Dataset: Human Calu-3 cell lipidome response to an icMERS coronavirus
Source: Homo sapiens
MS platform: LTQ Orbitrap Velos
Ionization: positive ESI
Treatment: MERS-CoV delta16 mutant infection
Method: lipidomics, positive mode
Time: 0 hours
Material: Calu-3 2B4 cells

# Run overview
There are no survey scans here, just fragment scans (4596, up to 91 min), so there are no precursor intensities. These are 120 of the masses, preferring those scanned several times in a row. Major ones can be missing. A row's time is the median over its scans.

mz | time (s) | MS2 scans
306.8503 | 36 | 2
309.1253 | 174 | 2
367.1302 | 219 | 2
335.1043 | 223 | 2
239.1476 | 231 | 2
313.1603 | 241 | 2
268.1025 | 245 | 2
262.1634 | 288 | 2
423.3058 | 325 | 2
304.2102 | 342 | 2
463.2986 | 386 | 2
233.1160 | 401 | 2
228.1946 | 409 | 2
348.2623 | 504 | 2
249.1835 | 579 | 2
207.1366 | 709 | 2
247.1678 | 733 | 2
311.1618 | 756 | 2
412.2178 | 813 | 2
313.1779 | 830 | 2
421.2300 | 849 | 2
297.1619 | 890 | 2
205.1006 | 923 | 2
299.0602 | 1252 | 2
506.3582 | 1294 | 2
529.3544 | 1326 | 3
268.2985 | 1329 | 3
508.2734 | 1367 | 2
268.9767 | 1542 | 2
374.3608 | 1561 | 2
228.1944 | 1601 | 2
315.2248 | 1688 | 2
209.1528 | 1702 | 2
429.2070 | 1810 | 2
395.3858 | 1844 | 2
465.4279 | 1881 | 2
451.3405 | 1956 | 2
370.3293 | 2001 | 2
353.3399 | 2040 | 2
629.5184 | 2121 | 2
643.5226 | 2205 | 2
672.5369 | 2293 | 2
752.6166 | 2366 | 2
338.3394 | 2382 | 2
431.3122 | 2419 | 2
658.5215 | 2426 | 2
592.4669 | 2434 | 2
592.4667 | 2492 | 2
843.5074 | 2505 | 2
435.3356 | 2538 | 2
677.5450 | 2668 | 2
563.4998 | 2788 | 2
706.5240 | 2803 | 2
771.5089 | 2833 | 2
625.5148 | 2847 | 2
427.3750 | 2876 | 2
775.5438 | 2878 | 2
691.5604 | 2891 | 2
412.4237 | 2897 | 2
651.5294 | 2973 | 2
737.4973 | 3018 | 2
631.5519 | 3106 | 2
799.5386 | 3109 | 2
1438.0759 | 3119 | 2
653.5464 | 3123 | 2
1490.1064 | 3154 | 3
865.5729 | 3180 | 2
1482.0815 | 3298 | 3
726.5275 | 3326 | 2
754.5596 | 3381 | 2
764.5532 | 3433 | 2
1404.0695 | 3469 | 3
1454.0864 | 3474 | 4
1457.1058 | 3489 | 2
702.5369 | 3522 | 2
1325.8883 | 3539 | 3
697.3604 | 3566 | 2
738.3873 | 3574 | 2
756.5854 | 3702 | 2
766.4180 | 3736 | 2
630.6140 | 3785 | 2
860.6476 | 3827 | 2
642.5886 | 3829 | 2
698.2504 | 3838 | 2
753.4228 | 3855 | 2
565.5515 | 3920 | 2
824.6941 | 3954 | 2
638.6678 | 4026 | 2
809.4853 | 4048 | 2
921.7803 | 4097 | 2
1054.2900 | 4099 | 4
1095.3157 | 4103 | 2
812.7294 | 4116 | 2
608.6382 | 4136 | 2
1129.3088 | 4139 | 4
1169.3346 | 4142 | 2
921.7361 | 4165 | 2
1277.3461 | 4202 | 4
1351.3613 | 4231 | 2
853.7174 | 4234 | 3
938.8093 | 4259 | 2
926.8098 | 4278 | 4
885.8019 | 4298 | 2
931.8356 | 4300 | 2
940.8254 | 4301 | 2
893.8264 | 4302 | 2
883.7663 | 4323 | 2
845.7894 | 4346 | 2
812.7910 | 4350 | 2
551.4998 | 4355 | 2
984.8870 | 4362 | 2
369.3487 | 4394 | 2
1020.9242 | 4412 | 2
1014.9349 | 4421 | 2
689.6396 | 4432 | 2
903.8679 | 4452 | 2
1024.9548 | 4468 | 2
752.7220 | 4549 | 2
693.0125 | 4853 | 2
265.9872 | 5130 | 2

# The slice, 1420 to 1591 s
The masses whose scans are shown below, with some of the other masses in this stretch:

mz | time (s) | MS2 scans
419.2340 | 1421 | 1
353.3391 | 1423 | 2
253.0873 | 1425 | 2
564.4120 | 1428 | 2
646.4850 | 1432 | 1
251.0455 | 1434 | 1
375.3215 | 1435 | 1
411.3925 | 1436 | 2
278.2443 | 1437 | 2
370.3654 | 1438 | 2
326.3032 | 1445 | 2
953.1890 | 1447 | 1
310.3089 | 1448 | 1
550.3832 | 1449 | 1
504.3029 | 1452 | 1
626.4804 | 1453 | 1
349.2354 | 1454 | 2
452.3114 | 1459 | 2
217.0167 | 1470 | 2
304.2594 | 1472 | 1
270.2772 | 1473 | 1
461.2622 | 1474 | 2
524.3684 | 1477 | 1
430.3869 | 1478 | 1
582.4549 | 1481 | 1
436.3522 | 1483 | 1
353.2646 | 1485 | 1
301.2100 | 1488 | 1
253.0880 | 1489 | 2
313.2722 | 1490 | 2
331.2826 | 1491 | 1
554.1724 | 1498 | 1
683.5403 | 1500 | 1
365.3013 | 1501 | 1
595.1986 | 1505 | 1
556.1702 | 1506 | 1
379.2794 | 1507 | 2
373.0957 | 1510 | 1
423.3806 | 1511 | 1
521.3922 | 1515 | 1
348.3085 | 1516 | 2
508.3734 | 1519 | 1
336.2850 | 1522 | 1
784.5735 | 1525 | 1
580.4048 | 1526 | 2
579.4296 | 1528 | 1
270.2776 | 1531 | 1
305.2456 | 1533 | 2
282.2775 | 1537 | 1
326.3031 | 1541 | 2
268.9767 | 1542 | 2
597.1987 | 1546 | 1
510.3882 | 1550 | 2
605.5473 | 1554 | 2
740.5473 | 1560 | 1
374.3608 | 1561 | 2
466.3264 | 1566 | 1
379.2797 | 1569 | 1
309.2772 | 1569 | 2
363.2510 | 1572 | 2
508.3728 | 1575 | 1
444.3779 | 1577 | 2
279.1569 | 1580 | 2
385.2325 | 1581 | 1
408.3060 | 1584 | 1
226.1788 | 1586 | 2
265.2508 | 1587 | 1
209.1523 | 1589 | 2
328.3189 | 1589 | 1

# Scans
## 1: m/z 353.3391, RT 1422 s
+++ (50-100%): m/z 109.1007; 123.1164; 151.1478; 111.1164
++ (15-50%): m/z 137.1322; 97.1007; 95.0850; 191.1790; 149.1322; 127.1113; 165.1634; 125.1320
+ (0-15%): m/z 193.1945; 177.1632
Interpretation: Fragments: 123.1164 C9H15+, 109.1007 C8H13+. Likely formula C23H44O2 ([M+H]+, ion C23H45O2+).

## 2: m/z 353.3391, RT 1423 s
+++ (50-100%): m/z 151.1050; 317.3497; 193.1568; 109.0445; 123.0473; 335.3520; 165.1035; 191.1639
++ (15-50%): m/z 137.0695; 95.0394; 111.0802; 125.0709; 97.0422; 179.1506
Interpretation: The ion is C23H45O2+. A better scan would help confirm this. Much of the strong signal is not assigned to this ion.

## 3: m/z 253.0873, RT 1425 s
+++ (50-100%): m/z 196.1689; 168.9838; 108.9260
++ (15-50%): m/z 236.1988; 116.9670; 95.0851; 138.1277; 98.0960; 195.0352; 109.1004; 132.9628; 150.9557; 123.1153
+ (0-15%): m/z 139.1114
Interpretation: By mass alone: 139.1114 C9H15O+, 109.1004 C8H13+, 95.0851 C7H11+.

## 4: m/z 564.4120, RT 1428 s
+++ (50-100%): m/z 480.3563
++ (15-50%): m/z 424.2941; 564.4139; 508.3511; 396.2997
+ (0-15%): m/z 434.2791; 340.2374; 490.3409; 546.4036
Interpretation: Ion formula probably C35H54N3O3+.

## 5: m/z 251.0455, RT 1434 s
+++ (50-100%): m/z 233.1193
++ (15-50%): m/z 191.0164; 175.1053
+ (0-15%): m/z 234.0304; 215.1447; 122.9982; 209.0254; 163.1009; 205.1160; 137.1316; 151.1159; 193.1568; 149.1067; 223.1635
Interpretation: No annotation.

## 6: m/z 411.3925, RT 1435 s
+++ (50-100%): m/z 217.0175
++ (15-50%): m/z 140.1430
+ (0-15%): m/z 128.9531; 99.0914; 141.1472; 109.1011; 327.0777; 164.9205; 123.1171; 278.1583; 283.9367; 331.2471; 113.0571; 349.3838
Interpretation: By mass alone: 140.1430 C9H18N+, 123.1171 C9H15+, 109.1011 C8H13+, 99.0914 C5H11N2+.

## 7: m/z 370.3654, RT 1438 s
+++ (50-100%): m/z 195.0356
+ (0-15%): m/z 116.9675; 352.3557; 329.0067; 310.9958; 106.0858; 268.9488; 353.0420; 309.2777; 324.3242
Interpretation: The ion is C23H48NO2+. A better scan would help confirm this. Much of the strong signal is not assigned to this ion.

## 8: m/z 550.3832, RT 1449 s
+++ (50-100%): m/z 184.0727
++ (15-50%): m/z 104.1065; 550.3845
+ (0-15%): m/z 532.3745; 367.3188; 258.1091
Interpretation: Assigned ions: 532.3745 C28H55NO6P+, 184.0727 C5H15NO4P+, 104.1065 C5H14NO+. Lipid: LPC 20:1 (C28H56NO7P, [M+H]+).

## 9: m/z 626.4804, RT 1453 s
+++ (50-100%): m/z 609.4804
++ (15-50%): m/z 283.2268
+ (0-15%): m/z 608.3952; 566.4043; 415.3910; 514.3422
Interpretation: Candidate ion formulas, none certain: C32H68NO10+ 0.34.

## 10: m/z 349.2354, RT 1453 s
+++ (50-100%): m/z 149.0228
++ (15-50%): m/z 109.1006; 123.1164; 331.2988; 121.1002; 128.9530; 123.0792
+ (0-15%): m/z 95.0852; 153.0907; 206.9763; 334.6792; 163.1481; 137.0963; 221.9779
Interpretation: Likely formula C21H32O4 ([M+H]+, ion C21H33O4+).

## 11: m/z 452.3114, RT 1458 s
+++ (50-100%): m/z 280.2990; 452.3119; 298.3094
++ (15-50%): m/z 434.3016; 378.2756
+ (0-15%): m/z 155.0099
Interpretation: Tentatively the lipid LPE O-17:1 (C22H46NO6P, [M+H]+).

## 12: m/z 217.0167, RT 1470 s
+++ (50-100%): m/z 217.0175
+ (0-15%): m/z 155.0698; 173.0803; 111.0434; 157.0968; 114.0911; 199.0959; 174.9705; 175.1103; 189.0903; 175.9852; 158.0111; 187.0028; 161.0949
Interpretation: Precursor loses C3H6 to 174.9705.

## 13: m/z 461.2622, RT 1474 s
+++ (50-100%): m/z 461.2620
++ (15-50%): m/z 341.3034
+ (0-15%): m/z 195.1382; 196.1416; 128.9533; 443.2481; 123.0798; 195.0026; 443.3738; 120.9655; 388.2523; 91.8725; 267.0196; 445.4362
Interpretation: Ion formula probably C21H43NaO7P+.

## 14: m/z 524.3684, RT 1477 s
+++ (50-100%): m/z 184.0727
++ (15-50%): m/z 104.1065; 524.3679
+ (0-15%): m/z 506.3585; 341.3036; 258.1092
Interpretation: Lipid: LPC 18:0 (C26H54NO7P, [M+H]+).

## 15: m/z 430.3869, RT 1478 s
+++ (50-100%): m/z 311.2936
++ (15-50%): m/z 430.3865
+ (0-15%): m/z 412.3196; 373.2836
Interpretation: The ion is C25H52NO4+.
Ranked candidates for C25H52NO4 [M]+:
- bis(2-hydroxyethyl)-methyl-(2-octadecanoyloxyethyl)azanium, CCCCCCCCCCCCCCCCCC(=O)OCC[N+](C)(CCO)CCO (19%)
- not listed (81%)

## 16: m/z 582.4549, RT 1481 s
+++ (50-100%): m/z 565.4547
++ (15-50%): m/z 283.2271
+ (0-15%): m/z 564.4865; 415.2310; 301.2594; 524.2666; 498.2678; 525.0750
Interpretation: Candidate ion formulas, none certain: C30H64NO9+ 0.23.

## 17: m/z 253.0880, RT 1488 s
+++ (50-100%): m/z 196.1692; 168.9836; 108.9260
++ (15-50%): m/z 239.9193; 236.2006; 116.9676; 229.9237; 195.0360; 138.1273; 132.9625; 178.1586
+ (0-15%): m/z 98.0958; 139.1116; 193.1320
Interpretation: By mass alone: 139.1116 C9H15O+.

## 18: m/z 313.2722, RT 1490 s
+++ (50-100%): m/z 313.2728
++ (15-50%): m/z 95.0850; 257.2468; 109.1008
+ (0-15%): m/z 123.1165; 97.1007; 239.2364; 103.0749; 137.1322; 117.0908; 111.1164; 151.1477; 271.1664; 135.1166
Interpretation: Fragment formulas: 257.2468 C16H33O2+, 95.0850 C7H11+. The ion is C19H37O3+. Likely class: Glycerolipids.

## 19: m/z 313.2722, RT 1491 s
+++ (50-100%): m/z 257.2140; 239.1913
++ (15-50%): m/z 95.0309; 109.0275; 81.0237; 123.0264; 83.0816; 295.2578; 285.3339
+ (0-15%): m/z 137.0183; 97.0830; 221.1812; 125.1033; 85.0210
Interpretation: The ion is C19H37O3+. A better scan would help confirm this. Much of the strong signal is not assigned to this ion.

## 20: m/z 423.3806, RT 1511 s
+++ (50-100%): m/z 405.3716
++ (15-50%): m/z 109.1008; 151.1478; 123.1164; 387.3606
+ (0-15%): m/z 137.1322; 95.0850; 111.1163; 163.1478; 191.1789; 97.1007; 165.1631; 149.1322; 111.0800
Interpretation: The ion is C27H51O3+.

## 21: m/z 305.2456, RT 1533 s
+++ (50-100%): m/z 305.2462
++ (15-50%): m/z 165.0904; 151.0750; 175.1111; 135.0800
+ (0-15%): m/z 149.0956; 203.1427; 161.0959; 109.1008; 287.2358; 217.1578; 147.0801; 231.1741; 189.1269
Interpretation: The ion is C20H33O2+.

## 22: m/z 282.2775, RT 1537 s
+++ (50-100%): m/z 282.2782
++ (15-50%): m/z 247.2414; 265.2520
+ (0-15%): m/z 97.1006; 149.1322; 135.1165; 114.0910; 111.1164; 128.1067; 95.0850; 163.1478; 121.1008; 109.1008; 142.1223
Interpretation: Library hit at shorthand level: FA 18:1 amide | C18H35NO | [M+H]+. Class: fatty acid amide.

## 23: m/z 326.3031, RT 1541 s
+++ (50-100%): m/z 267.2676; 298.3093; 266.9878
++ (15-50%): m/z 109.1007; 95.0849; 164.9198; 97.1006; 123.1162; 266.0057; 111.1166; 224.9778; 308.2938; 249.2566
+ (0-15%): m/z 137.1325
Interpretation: The ion is C20H40NO2+.
Ranked candidates for C20H39NO2 [M+H]+:
- N-(2-oxoethyl)octadecanamide, CCCCCCCCCCCCCCCCCC(=O)NCC=O (41%)
- not listed (59%)

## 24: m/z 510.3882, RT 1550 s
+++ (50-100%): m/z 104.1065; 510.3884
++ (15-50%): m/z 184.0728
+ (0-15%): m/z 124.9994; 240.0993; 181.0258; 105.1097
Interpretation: C26H56NO6P, seen as [M+H]+: LPC O-18:0. (ether lysophosphatidylcholine)

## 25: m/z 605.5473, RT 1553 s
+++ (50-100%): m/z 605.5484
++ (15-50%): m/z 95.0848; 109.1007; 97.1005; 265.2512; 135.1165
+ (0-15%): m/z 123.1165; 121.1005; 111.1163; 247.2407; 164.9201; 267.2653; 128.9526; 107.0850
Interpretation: Likely formula C39H74O5 ([M+H-H2O]+, ion C39H73O4+). Likely class: Glycerolipids.

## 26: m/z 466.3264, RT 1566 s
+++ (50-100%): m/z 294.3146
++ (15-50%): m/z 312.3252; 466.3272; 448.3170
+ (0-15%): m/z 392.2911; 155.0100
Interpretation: Likely formula C23H48NO6P ([M+H]+, ion C23H49NO6P+). Likely class: Glycerophospholipids.

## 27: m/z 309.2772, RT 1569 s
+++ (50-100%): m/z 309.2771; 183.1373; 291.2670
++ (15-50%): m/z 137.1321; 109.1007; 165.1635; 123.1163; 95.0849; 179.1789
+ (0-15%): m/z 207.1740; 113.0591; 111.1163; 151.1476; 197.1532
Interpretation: The ion is C20H37O2+.

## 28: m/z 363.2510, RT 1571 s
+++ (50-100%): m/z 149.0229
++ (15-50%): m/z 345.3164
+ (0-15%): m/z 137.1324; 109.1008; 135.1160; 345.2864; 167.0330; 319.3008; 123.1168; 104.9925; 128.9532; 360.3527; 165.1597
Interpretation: Peaks explained: 149.0229 C8H5O3+, 137.1324 C10H17+, 135.1160 C10H15+, 109.1008 C8H13+. Likely formula C22H34O4 ([M+H]+, ion C22H35O4+). Likely class: Benzene and substituted derivatives.

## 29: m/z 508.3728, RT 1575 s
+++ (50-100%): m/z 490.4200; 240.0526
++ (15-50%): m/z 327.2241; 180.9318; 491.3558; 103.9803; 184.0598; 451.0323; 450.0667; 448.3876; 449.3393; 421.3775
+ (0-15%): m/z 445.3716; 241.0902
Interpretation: Fragment formulas: 449.3393 C24H50O5P+, 421.3775 C24H54O3P+. Ion formula probably C26H55NO6P+.

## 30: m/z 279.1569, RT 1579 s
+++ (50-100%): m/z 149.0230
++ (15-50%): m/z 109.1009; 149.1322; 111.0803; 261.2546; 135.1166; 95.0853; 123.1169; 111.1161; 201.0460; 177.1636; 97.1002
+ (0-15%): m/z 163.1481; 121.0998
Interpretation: Fragments: 149.1322 C11H17+, 149.0230 C8H5O3+, 135.1166 C10H15+, 111.0803 C7H11O+, 109.1009 C8H13+, 95.0853 C7H11+. Likely formula C16H22O4 ([M+H]+, ion C16H23O4+). Likely class: Benzene and substituted derivatives.
Ranked candidates for C16H22O4 [M+H]+:
- Dibutyl phthalate, CCCCOC(=O)c1ccccc1C(=O)OCCCC (15%)
- Diisobutyl phthalate, CC(C)COC(=O)c1ccccc1C(=O)OCC(C)C (9%)
- MEHP, CCCCC(CC)COC(=O)c1ccccc1C(=O)O (5%)
- not listed (71%)

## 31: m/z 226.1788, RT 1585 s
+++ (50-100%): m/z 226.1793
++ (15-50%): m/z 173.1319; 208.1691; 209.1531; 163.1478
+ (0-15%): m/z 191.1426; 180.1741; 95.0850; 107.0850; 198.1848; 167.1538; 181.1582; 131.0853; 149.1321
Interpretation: The ion is C13H24NO2+.

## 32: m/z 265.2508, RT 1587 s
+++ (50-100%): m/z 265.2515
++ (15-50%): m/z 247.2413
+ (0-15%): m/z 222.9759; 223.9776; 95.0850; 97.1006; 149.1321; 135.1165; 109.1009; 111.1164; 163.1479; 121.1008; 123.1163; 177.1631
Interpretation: Assigned ions: 247.2413 C18H31+, 149.1321 C11H17+, 135.1165 C10H15+, 109.1009 C8H13+, 97.1006 C7H13+, 95.0850 C7H11+. The ion is C18H33O+. Likely class: Fatty Acyls.

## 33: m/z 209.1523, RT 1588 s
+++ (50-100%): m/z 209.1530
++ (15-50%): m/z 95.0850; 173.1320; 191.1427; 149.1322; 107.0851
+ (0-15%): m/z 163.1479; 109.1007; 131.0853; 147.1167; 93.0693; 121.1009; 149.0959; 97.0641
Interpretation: Assigned product ions: 173.1320 C13H17+, 95.0850 C7H11+. The ion is C13H21O2+.

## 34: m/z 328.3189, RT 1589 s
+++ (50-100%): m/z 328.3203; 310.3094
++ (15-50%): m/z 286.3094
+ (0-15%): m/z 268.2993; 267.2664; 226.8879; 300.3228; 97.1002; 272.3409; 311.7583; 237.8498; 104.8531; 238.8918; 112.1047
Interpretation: Likely formula C20H41NO2 ([M+H]+, ion C20H42NO2+).

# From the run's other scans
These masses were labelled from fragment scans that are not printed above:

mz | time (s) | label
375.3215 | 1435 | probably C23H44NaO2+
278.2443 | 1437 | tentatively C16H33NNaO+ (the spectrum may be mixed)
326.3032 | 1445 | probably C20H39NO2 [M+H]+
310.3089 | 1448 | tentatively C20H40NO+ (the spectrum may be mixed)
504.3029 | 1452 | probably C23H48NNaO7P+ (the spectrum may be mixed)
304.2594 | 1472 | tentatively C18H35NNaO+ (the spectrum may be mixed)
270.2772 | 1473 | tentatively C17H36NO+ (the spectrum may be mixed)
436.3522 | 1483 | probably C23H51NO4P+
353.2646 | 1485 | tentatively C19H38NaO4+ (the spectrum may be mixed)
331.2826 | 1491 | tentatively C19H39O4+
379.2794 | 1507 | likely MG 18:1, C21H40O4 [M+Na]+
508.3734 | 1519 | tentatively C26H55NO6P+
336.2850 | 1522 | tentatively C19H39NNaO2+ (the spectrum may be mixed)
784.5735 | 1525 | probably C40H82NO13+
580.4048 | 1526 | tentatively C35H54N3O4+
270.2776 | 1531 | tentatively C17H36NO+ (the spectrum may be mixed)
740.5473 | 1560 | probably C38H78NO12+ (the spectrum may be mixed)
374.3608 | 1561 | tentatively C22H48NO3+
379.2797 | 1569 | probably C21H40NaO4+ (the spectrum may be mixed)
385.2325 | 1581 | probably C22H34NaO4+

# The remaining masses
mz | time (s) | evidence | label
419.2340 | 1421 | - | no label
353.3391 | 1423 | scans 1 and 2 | probably C23H44O2 [M+H]+
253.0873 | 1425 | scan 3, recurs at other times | no label (perhaps background, or a peak's tail)
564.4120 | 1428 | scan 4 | tentatively C35H54N3O3+
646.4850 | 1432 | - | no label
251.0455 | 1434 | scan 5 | no label
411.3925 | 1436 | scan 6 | no label
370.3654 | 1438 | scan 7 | probably C23H48NO2+ (the spectrum may be mixed)
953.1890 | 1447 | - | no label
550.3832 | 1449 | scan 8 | LPC 20:1, C28H56NO7P [M+H]+
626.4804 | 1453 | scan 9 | no label
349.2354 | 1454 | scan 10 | probably C21H32O4 [M+H]+
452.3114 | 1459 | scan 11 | tentatively LPE O-17:1, C22H46NO6P [M+H]+
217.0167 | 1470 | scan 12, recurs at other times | no label (perhaps background, or a peak's tail)
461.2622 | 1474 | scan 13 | tentatively C21H43NaO7P+
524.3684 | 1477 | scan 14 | LPC 18:0, C26H54NO7P [M+H]+
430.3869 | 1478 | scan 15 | C25H52NO4+
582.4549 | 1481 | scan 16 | no label
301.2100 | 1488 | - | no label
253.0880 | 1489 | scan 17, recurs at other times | no label (perhaps background, or a peak's tail)
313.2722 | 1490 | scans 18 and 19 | C19H37O3+
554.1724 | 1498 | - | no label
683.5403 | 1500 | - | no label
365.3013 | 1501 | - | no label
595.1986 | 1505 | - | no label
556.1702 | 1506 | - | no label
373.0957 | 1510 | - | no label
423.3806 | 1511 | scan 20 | C27H51O3+
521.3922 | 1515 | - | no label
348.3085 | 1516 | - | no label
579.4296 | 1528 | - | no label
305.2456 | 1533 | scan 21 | C20H33O2+
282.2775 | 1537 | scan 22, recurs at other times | putatively FA 18:1 amide, C18H35NO [M+H]+, usually a lab contaminant (perhaps background, or a peak's tail)
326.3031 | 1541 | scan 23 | C20H40NO2+
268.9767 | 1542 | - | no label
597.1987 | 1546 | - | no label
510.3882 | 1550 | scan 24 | putatively LPC O-18:0, C26H56NO6P [M+H]+
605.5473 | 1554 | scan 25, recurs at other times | probably C39H74O5 [M+H-H2O]+ (perhaps background, or a peak's tail)
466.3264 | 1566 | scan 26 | probably C23H48NO6P [M+H]+
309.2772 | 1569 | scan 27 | C20H37O2+
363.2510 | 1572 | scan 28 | probably C22H34O4 [M+H]+
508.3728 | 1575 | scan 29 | tentatively C26H55NO6P+
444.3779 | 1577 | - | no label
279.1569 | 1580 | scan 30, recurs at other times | probably C16H22O4 [M+H]+ (perhaps background, or a peak's tail)
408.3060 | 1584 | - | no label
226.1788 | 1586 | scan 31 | C13H24NO2+
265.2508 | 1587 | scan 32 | C18H33O+
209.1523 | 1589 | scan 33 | C13H21O2+
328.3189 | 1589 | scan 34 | probably C20H41NO2 [M+H]+